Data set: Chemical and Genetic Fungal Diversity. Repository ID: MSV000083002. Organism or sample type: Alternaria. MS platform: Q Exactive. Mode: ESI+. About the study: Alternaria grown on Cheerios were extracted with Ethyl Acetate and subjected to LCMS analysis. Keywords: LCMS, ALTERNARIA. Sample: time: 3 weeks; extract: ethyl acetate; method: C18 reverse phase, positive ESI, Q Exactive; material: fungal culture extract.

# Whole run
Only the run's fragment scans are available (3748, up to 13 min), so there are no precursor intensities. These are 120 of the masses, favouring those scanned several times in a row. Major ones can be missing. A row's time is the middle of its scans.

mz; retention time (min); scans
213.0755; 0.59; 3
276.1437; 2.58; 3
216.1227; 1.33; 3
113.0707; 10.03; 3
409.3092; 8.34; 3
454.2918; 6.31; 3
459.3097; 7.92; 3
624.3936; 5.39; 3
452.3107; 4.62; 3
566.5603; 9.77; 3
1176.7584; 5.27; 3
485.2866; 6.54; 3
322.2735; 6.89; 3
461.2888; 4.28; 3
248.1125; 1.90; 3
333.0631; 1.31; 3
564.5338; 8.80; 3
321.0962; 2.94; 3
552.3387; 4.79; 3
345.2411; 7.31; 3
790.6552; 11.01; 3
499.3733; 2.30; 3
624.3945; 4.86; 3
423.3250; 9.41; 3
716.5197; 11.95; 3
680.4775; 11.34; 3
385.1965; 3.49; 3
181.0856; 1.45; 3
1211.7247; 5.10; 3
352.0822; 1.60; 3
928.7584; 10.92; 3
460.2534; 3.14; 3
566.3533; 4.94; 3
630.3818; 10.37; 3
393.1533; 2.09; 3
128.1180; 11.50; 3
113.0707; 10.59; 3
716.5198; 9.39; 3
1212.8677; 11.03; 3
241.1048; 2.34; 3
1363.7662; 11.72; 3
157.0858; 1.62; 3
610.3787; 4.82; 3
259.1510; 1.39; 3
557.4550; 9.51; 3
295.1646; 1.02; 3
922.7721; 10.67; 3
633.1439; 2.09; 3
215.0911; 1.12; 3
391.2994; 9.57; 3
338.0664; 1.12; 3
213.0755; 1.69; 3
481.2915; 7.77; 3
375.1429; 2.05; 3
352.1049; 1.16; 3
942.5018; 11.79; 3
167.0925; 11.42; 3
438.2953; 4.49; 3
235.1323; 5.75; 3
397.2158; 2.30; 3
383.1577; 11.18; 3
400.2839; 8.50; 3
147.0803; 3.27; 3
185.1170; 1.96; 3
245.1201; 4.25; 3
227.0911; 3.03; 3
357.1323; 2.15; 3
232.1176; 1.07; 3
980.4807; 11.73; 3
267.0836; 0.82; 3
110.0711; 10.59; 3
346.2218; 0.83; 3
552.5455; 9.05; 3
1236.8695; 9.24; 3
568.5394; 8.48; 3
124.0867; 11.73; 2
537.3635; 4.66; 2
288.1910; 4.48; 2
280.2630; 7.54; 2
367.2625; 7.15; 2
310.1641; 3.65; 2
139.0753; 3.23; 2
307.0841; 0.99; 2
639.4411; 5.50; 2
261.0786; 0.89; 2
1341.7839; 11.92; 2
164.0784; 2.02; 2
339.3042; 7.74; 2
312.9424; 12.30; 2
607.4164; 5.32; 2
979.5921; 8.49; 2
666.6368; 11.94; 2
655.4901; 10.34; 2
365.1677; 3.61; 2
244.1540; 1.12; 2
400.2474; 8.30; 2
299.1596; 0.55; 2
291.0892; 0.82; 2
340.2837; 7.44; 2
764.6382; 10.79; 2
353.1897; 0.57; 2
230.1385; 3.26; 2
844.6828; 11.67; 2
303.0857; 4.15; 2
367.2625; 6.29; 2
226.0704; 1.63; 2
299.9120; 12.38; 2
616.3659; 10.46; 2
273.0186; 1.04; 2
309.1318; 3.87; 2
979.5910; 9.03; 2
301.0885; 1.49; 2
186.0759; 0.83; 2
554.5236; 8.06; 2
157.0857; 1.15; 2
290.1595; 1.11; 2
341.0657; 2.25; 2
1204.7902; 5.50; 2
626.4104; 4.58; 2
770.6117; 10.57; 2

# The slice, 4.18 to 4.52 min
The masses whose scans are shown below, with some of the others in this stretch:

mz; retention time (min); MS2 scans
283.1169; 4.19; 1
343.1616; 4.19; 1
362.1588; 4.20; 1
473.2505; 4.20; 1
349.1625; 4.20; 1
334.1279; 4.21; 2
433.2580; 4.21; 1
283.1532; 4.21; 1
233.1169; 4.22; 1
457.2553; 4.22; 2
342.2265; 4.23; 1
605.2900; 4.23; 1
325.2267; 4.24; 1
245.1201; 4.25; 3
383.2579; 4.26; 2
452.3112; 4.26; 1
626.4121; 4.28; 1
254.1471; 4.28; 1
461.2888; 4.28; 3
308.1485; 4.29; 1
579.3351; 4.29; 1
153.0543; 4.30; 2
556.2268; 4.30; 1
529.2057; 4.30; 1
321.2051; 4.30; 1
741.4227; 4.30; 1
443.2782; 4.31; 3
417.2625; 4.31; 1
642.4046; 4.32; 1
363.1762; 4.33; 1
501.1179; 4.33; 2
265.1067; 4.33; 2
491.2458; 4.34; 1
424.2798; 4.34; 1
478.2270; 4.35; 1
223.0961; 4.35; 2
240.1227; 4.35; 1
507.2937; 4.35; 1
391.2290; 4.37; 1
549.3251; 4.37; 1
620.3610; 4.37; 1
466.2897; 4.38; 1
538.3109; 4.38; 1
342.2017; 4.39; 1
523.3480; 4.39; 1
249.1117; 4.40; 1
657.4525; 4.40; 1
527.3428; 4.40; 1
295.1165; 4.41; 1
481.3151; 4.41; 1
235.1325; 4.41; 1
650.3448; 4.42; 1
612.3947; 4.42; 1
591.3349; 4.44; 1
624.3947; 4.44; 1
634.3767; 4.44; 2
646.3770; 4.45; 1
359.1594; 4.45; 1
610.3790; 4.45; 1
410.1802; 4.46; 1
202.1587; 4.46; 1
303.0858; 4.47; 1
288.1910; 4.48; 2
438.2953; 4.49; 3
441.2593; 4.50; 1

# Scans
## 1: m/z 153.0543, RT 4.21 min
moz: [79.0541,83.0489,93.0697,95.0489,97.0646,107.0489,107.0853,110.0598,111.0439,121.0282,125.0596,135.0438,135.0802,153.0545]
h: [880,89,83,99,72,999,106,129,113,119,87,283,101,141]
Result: C8H9O3+; most likely C8H8O3 as [M+H]+. No structure assigned.
Peak assignments: 153.0545 C8H9O3+ precursor; 135.0438 C8H7O2+ (loss of H2O); 125.0596 C7H9O2+ (loss of CO); 121.0282 C7H5O2+ (loss of CH4O); 111.0439 C6H7O2+ (loss of C2H2O); 107.0489 C7H7O+ (loss of CH2O2); 97.0646 C6H9O+ (loss of C2O2); 95.0489 C6H7O+ (loss of C2H2O2); 83.0489 C5H7O+ (loss of C3H2O2); 79.0541 C6H7+ (loss of C2H2O3)
Structure candidates for C8H8O3 [M+H]+, most likely first: 6,8a-dihydro-4aH-pyrano[3,2-b]pyran-2-one, O=C1C=CC2OCC=CC2O1 6%; CC1OC1C=C1C=CC(=O)O1 (in silico) 6%; 5-[(E)-4-hydroxybut-2-enylidene]furan-2-one, O=C1C=CC(=CC=CCO)O1 3%; not listed 85%

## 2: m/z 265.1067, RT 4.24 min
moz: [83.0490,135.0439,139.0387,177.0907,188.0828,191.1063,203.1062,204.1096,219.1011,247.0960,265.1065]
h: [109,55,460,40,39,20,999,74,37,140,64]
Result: Composition C14H17O5+; not identified further.
Peak assignments: 265.1065 C14H17O5+ precursor; 247.0960 C14H15O4+ (loss of H2O); 203.1062 C13H15O2+ (loss of CH2O3); 177.0907 C11H13O2+ (loss of C3H4O3); 139.0387 C7H7O3+; 135.0439 C8H7O2+; 83.0490 C5H7O+

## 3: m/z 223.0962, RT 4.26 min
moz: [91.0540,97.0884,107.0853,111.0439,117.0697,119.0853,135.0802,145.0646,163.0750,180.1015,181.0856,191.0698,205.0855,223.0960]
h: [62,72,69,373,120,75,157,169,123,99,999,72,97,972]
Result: Composition C12H15O4+; not identified further.
Peak assignments: 223.0960 C12H15O4+ precursor; 205.0855 C12H13O3+ (loss of H2O); 191.0698 C11H11O3+ (loss of CH4O); 181.0856 C10H13O3+ (loss of C2H2O); 163.0750 C10H11O2+ (loss of C2H4O2); 145.0646 C10H9O+ (loss of C2H6O3); 135.0802 C9H11O+ (loss of C3H4O3); 119.0853 C9H11+; 117.0697 C9H9+; 111.0439 C6H7O2+; 107.0853 C8H11+; 91.0540 C7H7+

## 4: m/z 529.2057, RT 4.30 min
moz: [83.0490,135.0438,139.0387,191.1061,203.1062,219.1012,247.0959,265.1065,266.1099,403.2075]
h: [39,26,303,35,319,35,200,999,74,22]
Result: Composition C28H33O10+; not identified further.
Peak assignments: 265.1065 C14H17O5+; 247.0959 C14H15O4+; 203.1062 C13H15O2+; 139.0387 C7H7O3+

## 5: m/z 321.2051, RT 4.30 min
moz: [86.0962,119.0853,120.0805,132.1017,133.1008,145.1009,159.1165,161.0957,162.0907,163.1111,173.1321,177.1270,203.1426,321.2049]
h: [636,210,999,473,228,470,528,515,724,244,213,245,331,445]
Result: By mass alone: 173.1321 C13H17+, 163.1111 C11H15O+, 159.1165 C12H15+, 145.1009 C11H13+, 133.1008 C10H13+, 132.1017 C6H14NO2+, 120.0805 C8H10N+, 119.0853 C9H11+, 86.0962 C5H12N+. Often a marker: 120.0805 (phenylalanine immonium), 86.0962 (leucine or isoleucine immonium); isomers are possible. No confident formula. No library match.

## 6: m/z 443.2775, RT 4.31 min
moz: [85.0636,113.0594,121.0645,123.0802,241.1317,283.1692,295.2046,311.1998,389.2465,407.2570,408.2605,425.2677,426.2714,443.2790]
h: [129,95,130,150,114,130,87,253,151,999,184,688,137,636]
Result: Composition C27H39O5+; not identified further.
Peak assignments: 443.2790 C27H39O5+ precursor; 425.2677 C27H37O4+ (loss of H2O); 407.2570 C27H35O3+ (loss of 2 H2O); 389.2465 C27H33O2+ (loss of 3 H2O); 311.1998 C21H27O2+; 295.2046 C21H27O+; 283.1692 C19H23O2+; 123.0802 C8H11O+; 121.0645 C8H9O+; 113.0594 C6H9O2+

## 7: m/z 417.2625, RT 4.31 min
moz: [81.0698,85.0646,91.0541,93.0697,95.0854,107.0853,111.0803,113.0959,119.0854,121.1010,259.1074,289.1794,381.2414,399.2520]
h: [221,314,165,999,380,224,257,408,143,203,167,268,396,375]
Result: Composition C25H37O5+; not identified further.
Peak assignments: 399.2520 C25H35O4+ (loss of H2O); 381.2414 C25H33O3+ (loss of 2 H2O); 289.1794 C18H25O3+; 121.1010 C9H13+; 119.0854 C9H11+; 113.0959 C7H13O+; 111.0803 C7H11O+; 107.0853 C8H11+; 95.0854 C7H11+; 93.0697 C7H9+; 91.0541 C7H7+; 85.0646 C5H9O+; 81.0698 C6H9+

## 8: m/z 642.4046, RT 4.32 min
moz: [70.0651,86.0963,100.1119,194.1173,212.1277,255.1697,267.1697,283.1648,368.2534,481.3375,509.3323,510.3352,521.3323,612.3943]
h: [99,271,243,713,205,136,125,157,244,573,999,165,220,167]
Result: Ion formula probably C31H56N5O9+. A better scan would help confirm this.
Peak assignments: 612.3943 C30H54N5O8+ (loss of CH2O); 521.3323 C27H45N4O6+; 509.3323 C26H45N4O6+; 368.2534 C19H34N3O4+; 283.1648 C14H23N2O4+; 267.1697 C14H23N2O3+; 255.1697 C13H23N2O3+; 212.1277 C11H18NO3+; 194.1173 C11H16NO2+; 100.1119 C6H14N+; 86.0963 C5H12N+; 70.0651 C4H8N+

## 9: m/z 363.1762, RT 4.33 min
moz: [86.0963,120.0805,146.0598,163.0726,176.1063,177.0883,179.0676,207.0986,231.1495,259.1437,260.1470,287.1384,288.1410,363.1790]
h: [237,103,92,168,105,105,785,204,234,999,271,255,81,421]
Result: By mass alone: 120.0805 C8H10N+, 86.0963 C5H12N+. Often a marker: 86.0963 (leucine or isoleucine immonium); isomers are possible. No confident formula. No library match.

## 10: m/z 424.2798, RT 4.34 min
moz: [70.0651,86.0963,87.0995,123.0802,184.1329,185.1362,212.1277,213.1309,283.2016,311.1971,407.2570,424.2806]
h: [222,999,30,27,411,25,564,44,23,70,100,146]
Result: C22H38N3O5+; most likely C22H37N3O5 as [M+H]+. No structure assigned.
Peak assignments: 424.2806 C22H38N3O5+ precursor; 311.1971 C16H27N2O4+; 212.1277 C11H18NO3+; 184.1329 C10H18NO2+; 86.0963 C5H12N+; 70.0651 C4H8N+

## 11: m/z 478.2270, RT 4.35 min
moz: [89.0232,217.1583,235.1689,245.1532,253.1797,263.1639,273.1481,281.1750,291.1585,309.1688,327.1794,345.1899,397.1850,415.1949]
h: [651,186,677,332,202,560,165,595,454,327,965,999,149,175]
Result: Tentatively O=C(O)CC(O)C(=O)OCCCCCCCCCCC(C(=O)O)C1(C(=O)O)CCC(=O)O1 or a related isomer (C21H32O11, [M+NH4]+).
Peak assignments: 415.1949 C20H31O9+ (loss of CH5NO2); 397.1850 C20H29O8+; 345.1899 C17H29O7+; 327.1794 C17H27O6+; 309.1688 C17H25O5+; 281.1750 C16H25O4+; 263.1639 C16H23O3+; 253.1797 C15H25O3+; 245.1532 C16H21O2+; 235.1689 C15H23O2+; 217.1583 C15H21O+; 89.0232 C3H5O3+

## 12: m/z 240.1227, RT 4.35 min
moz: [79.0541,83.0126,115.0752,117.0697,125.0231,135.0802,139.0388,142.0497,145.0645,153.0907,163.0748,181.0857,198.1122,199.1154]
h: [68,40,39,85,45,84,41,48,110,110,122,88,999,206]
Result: C12H18NO4+; most likely C12H17NO4 as [M+H]+. No structure assigned.
Peak assignments: 198.1122 C10H16NO3+ (loss of C2H2O); 181.0857 C10H13O3+ (loss of C2H5NO); 163.0748 C10H11O2+ (loss of C2H7NO2); 153.0907 C9H13O2+ (loss of C3H5NO2); 145.0645 C10H9O+; 142.0497 C6H8NO3+ (loss of C6H10O); 139.0388 C7H7O3+; 135.0802 C9H11O+; 125.0231 C6H5O3+; 117.0697 C9H9+; 79.0541 C6H7+

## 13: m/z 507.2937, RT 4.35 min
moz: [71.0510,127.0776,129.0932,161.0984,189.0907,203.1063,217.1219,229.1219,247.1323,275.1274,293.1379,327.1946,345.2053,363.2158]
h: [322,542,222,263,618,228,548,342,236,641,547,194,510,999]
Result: Ion formula probably C28H43O8+.
Peak assignments: 363.2158 C21H31O5+; 345.2053 C21H29O4+; 327.1946 C21H27O3+; 293.1379 C16H21O5+; 275.1274 C16H19O4+; 247.1323 C15H19O3+; 229.1219 C15H17O2+; 217.1219 C14H17O2+; 203.1063 C13H15O2+; 189.0907 C12H13O2+

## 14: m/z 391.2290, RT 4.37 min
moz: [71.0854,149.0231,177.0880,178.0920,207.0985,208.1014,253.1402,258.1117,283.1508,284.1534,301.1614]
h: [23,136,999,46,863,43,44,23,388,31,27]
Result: C15H30N6O6, seen as [M+H]+. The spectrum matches Hexa(methoxymethyl)melamine, COCN(COC)c1nc(N(COC)COC)nc(N(COC)COC)n1 (MSI level 2).
Peak assignments: 301.1614 C11H21N6O4+ (loss of C4H10O2); 207.0985 C8H11N6O+; 177.0880 C7H9N6+

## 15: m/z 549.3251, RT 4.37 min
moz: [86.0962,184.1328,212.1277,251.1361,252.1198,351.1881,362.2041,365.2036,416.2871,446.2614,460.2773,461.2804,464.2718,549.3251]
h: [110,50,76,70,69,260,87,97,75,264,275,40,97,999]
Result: Ion formula probably C26H46N4NaO7+.
Peak assignments: 549.3251 C26H46N4NaO7+ precursor; 464.2718 C22H39N3NaO6+ (loss of C4H7NO); 460.2773 C23H39N3NaO5+ (loss of C3H7NO2); 446.2614 C22H37N3NaO5+; 416.2871 C22H39N3NaO3+; 362.2041 C17H29N3NaO4+; 252.1198 C11H19NNaO4+; 251.1361 C11H20N2NaO3+; 212.1277 C11H18NO3+; 184.1328 C10H18NO2+; 86.0962 C5H12N+

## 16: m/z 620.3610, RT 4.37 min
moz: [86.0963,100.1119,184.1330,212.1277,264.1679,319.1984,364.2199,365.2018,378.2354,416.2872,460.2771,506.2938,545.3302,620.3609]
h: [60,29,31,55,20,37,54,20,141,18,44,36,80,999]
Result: C29H51N5NaO8+; most likely C29H51N5O8 as [M+Na]+. No structure assigned. Likely class: Carboxylic acids and derivatives.
Peak assignments: 620.3609 C29H51N5NaO8+ precursor; 545.3302 C27H46N4NaO6+ (loss of C2H5NO2); 506.2938 C23H41N5NaO6+; 365.2018 C14H29N4O7+; 364.2199 C17H31N3NaO4+; 319.1984 C16H28N2NaO3+; 264.1679 C12H23N3NaO2+; 212.1277 C11H18NO3+; 184.1330 C10H18NO2+; 100.1119 C6H14N+; 86.0963 C5H12N+

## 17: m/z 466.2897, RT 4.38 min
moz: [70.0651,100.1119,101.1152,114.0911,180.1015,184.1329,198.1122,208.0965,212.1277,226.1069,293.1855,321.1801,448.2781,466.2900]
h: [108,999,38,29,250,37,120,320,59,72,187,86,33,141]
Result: Ion formula probably C24H40N3O6+.
Peak assignments: 466.2900 C24H40N3O6+ precursor; 321.1801 C17H25N2O4+; 293.1855 C16H25N2O3+; 226.1069 C11H16NO4+; 212.1277 C11H18NO3+; 208.0965 C11H14NO3+; 198.1122 C10H16NO3+; 180.1015 C10H14NO2+; 100.1119 C6H14N+; 70.0651 C4H8N+

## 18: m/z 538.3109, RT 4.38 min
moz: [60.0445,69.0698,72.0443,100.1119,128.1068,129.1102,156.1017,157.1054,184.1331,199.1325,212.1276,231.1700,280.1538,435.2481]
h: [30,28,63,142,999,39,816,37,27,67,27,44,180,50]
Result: Tentative formulas, best first: C27H44N3O8+ 0.64. If C27H44N3O8+: assigned ions: 435.2481 C23H35N2O6+, 280.1538 C15H22NO4+, 231.1700 C11H23N2O3+, 199.1325 C11H19O3+, 156.1017 C8H14NO2+, 128.1068 C7H14NO+, 100.1119 C6H14N+, 72.0443 C3H6NO+. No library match.

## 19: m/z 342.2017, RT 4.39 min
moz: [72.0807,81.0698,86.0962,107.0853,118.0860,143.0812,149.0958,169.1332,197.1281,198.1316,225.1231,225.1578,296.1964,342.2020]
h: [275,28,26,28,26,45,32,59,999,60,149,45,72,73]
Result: C16H28N3O5+; most likely C16H27N3O5 as [M+H]+. No structure assigned.
Peak assignments: 342.2020 C16H28N3O5+ precursor; 296.1964 C15H26N3O3+ (loss of CH2O2); 225.1231 C11H17N2O3+; 197.1281 C10H17N2O2+; 169.1332 C9H17N2O+; 143.0812 C6H11N2O2+; 72.0807 C4H10N+

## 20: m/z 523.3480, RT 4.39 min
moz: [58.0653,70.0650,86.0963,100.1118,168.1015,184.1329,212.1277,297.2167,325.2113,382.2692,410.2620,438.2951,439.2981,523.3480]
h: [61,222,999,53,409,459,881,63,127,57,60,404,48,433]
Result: C27H47N4O6+; most likely C27H46N4O6 as [M+H]+. No structure assigned.
Peak assignments: 523.3480 C27H47N4O6+ precursor; 438.2951 C23H40N3O5+ (loss of C4H7NO); 382.2692 C20H36N3O4+; 325.2113 C17H29N2O4+; 297.2167 C16H29N2O3+; 212.1277 C11H18NO3+; 184.1329 C10H18NO2+; 168.1015 C9H14NO2+; 100.1118 C6H14N+; 86.0963 C5H12N+; 70.0650 C4H8N+; 58.0653 C3H8N+

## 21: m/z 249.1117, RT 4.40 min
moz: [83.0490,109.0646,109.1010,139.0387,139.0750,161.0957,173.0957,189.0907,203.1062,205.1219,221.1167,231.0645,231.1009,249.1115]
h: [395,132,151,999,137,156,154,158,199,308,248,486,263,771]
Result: Composition C14H17O4+; not identified further.
Peak assignments: 249.1115 C14H17O4+ precursor; 231.1009 C14H15O3+ (loss of H2O); 221.1167 C13H17O3+ (loss of CO); 205.1219 C13H17O2+ (loss of CO2); 203.1062 C13H15O2+ (loss of CH2O2); 189.0907 C12H13O2+ (loss of C2H4O2); 173.0957 C12H13O+ (loss of C2H4O3); 161.0957 C11H13O+ (loss of C3H4O3); 139.0750 C8H11O2+; 139.0387 C7H7O3+; 109.1010 C8H13+; 109.0646 C7H9O+; 83.0490 C5H7O+

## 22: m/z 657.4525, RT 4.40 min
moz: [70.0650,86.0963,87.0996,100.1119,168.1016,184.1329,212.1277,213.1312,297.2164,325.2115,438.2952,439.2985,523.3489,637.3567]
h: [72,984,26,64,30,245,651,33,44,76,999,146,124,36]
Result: Ion formula probably C32H61N6O8+.
Peak assignments: 523.3489 C27H47N4O6+; 438.2952 C23H40N3O5+; 325.2115 C17H29N2O4+; 297.2164 C16H29N2O3+; 212.1277 C11H18NO3+; 184.1329 C10H18NO2+; 100.1119 C6H14N+; 86.0963 C5H12N+; 70.0650 C4H8N+

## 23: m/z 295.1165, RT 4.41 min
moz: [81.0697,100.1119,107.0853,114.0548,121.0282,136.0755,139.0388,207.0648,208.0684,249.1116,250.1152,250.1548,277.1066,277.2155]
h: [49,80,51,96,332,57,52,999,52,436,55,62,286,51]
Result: C15H19O6+; most likely C15H18O6 as [M+H]+. No structure assigned.
Peak assignments: 277.1066 C15H17O5+ (loss of H2O); 249.1116 C14H17O4+ (loss of CH2O2); 207.0648 C11H11O4+ (loss of C4H8O2); 139.0388 C7H7O3+; 121.0282 C7H5O2+; 107.0853 C8H11+; 81.0697 C6H9+
Structure candidates for C15H18O6 [M+H]+, most likely first: COc1c(C)c2c(c(O)c1CCC(C)C(=O)O)C(=O)OC2 22%; not listed 78%

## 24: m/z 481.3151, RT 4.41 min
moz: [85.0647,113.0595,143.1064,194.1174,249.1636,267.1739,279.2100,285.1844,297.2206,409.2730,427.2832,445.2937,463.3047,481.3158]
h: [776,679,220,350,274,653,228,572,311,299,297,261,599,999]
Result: C27H45O7+; most likely C27H44O7 as [M+H]+. No structure assigned.
Peak assignments: 481.3158 C27H45O7+ precursor; 463.3047 C27H43O6+ (loss of H2O); 445.2937 C27H41O5+ (loss of 2 H2O); 427.2832 C27H39O4+ (loss of 3 H2O); 409.2730 C27H37O3+; 249.1636 C19H21+; 143.1064 C8H15O2+; 113.0595 C6H9O2+; 85.0647 C5H9O+

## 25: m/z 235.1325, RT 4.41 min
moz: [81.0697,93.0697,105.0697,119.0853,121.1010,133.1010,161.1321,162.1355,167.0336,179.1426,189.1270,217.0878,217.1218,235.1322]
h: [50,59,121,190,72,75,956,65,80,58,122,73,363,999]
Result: C14H19O3+; most likely C14H18O3 as [M+H]+. No structure assigned.
Peak assignments: 235.1322 C14H19O3+ precursor; 217.1218 C14H17O2+ (loss of H2O); 189.1270 C13H17O+ (loss of CH2O2); 179.1426 C12H19O+ (loss of C2O2); 161.1321 C12H17+ (loss of C2H2O3); 133.1010 C10H13+; 121.1010 C9H13+; 119.0853 C9H11+; 105.0697 C8H9+; 93.0697 C7H9+; 81.0697 C6H9+
Structure candidates for C14H18O3 [M+H]+, most likely first: 3-oxatetracyclo[7.2.2.25,8.01,5]pentadecane-2,4-dione, O=C1OC(=O)C23CCC(CC2)C2CCC13CC2 7%; CC1(C)CCCC2=C1CC1C(=O)OC(=O)C1C2 6%; not listed 87%

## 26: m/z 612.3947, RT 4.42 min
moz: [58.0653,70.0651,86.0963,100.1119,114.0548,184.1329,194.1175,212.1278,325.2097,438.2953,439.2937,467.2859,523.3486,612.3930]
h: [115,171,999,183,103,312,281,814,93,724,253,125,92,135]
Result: C30H54N5O8+; most likely C30H53N5O8 as [M+H]+. No structure assigned.
Peak assignments: 612.3930 C30H54N5O8+ precursor; 523.3486 C27H47N4O6+ (loss of C3H7NO2); 467.2859 C23H39N4O6+; 439.2937 C27H39N2O3+; 438.2953 C23H40N3O5+; 212.1278 C11H18NO3+; 194.1175 C11H16NO2+; 184.1329 C10H18NO2+; 114.0548 C5H8NO2+; 100.1119 C6H14N+; 86.0963 C5H12N+; 70.0651 C4H8N+; 58.0653 C3H8N+

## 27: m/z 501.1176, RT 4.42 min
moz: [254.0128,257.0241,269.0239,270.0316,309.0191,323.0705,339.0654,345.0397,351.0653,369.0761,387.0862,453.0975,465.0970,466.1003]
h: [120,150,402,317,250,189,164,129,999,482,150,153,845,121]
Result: Mass differences fit 2 H2O to 465.0970, C5H8O4 to 369.0761, C6H10O5 to 339.0654. No confident formula. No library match.

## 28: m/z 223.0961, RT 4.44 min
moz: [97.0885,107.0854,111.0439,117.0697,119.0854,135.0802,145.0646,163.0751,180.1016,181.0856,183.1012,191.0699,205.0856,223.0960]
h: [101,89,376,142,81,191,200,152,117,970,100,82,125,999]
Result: Composition C12H15O4+; not identified further.
Peak assignments: 223.0960 C12H15O4+ precursor; 205.0856 C12H13O3+ (loss of H2O); 191.0699 C11H11O3+ (loss of CH4O); 181.0856 C10H13O3+ (loss of C2H2O); 163.0751 C10H11O2+ (loss of C2H4O2); 145.0646 C10H9O+ (loss of C2H6O3); 135.0802 C9H11O+ (loss of C3H4O3); 119.0854 C9H11+; 117.0697 C9H9+; 111.0439 C6H7O2+; 107.0854 C8H11+

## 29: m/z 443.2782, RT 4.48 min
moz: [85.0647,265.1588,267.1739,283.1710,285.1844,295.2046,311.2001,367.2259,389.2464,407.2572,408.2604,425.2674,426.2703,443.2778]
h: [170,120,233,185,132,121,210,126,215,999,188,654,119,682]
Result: Composition C27H39O5+; not identified further.
Peak assignments: 443.2778 C27H39O5+ precursor; 425.2674 C27H37O4+ (loss of H2O); 407.2572 C27H35O3+ (loss of 2 H2O); 389.2464 C27H33O2+ (loss of 3 H2O); 367.2259 C24H31O3+ (loss of C3H8O2); 311.2001 C21H27O2+; 295.2046 C21H27O+; 285.1844 C19H25O2+; 267.1739 C19H23O+; 265.1588 C19H21O+; 85.0647 C5H9O+

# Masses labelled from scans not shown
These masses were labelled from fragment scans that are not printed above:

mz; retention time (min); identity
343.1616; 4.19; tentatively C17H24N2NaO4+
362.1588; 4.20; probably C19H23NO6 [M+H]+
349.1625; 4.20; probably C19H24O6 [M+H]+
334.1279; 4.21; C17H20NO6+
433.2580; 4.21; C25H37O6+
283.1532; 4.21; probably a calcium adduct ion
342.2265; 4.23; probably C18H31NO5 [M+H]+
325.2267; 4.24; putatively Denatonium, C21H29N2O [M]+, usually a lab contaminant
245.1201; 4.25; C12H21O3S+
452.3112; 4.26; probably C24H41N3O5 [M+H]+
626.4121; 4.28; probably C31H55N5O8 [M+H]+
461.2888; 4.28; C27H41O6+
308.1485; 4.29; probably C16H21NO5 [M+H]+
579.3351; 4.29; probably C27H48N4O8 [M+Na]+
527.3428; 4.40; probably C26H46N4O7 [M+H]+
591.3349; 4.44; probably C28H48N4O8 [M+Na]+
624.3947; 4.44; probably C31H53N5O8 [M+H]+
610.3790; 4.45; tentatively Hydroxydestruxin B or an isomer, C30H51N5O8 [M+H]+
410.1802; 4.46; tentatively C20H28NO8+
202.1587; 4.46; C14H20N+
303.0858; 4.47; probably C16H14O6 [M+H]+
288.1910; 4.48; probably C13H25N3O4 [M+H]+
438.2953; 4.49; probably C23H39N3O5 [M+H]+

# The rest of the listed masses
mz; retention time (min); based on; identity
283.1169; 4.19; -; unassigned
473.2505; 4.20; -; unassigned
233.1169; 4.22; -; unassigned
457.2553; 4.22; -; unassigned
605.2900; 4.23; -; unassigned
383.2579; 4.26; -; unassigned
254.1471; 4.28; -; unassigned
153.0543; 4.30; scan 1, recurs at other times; probably C8H8O3 [M+H]+ (perhaps background, or a peak's tail)
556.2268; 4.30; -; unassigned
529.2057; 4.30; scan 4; C28H33O10+
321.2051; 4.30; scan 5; unassigned
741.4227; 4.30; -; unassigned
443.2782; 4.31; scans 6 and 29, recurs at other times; C27H39O5+ (perhaps background, or a peak's tail)
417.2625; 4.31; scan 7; C25H37O5+
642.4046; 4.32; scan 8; tentatively C31H56N5O9+
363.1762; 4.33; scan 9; unassigned
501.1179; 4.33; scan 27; unassigned
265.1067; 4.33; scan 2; C14H17O5+
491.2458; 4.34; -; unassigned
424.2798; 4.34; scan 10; probably C22H37N3O5 [M+H]+
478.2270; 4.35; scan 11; tentatively O=C(O)CC(O)C(=O)OCCCCCCCCCCC(C(=O)O)C1(C(=O)O)CCC(=O)O1 or an isomer, C21H32O11 [M+NH4]+
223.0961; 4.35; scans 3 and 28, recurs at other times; C12H15O4+ (perhaps background, or a peak's tail)
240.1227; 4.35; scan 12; probably C12H17NO4 [M+H]+
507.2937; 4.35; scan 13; tentatively C28H43O8+
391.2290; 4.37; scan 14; putatively Hexa(methoxymethyl)melamine, C15H30N6O6 [M+H]+, usually a lab contaminant
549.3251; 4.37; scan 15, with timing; probably [M+Na]+ of the molecule that gives 527.3428 (C26H46N4O7)
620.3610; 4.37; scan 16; probably C29H51N5O8 [M+Na]+
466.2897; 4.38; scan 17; tentatively C24H40N3O6+
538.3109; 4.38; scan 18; unassigned
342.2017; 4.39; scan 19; probably C16H27N3O5 [M+H]+
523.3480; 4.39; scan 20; probably C27H46N4O6 [M+H]+
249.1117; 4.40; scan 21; C14H17O4+
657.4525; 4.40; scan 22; tentatively C32H61N6O8+
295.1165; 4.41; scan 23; probably C15H18O6 [M+H]+
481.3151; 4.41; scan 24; probably C27H44O7 [M+H]+
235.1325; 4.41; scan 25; probably C14H18O3 [M+H]+
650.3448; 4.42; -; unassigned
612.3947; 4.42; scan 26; probably C30H53N5O8 [M+H]+
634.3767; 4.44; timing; probably [M+Na]+ of the molecule that gives 612.3947 (C30H53N5O8)
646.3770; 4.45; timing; probably [M+Na]+ of the molecule that gives 624.3947 (C31H53N5O8)
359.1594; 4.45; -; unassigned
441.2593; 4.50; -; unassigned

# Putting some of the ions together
- At 4.40 min, 2 masses probably come from one molecule, C26H46N4O7: 527.3428 [M+H]+ and 549.3251 [M+Na]+.
- At 4.42 min, 2 masses probably come from one molecule, C30H53N5O8: 612.3947 [M+H]+ and 634.3767 [M+Na]+.
- At 4.44 min, 2 masses probably come from one molecule, C31H53N5O8: 624.3947 [M+H]+ and 646.3770 [M+Na]+.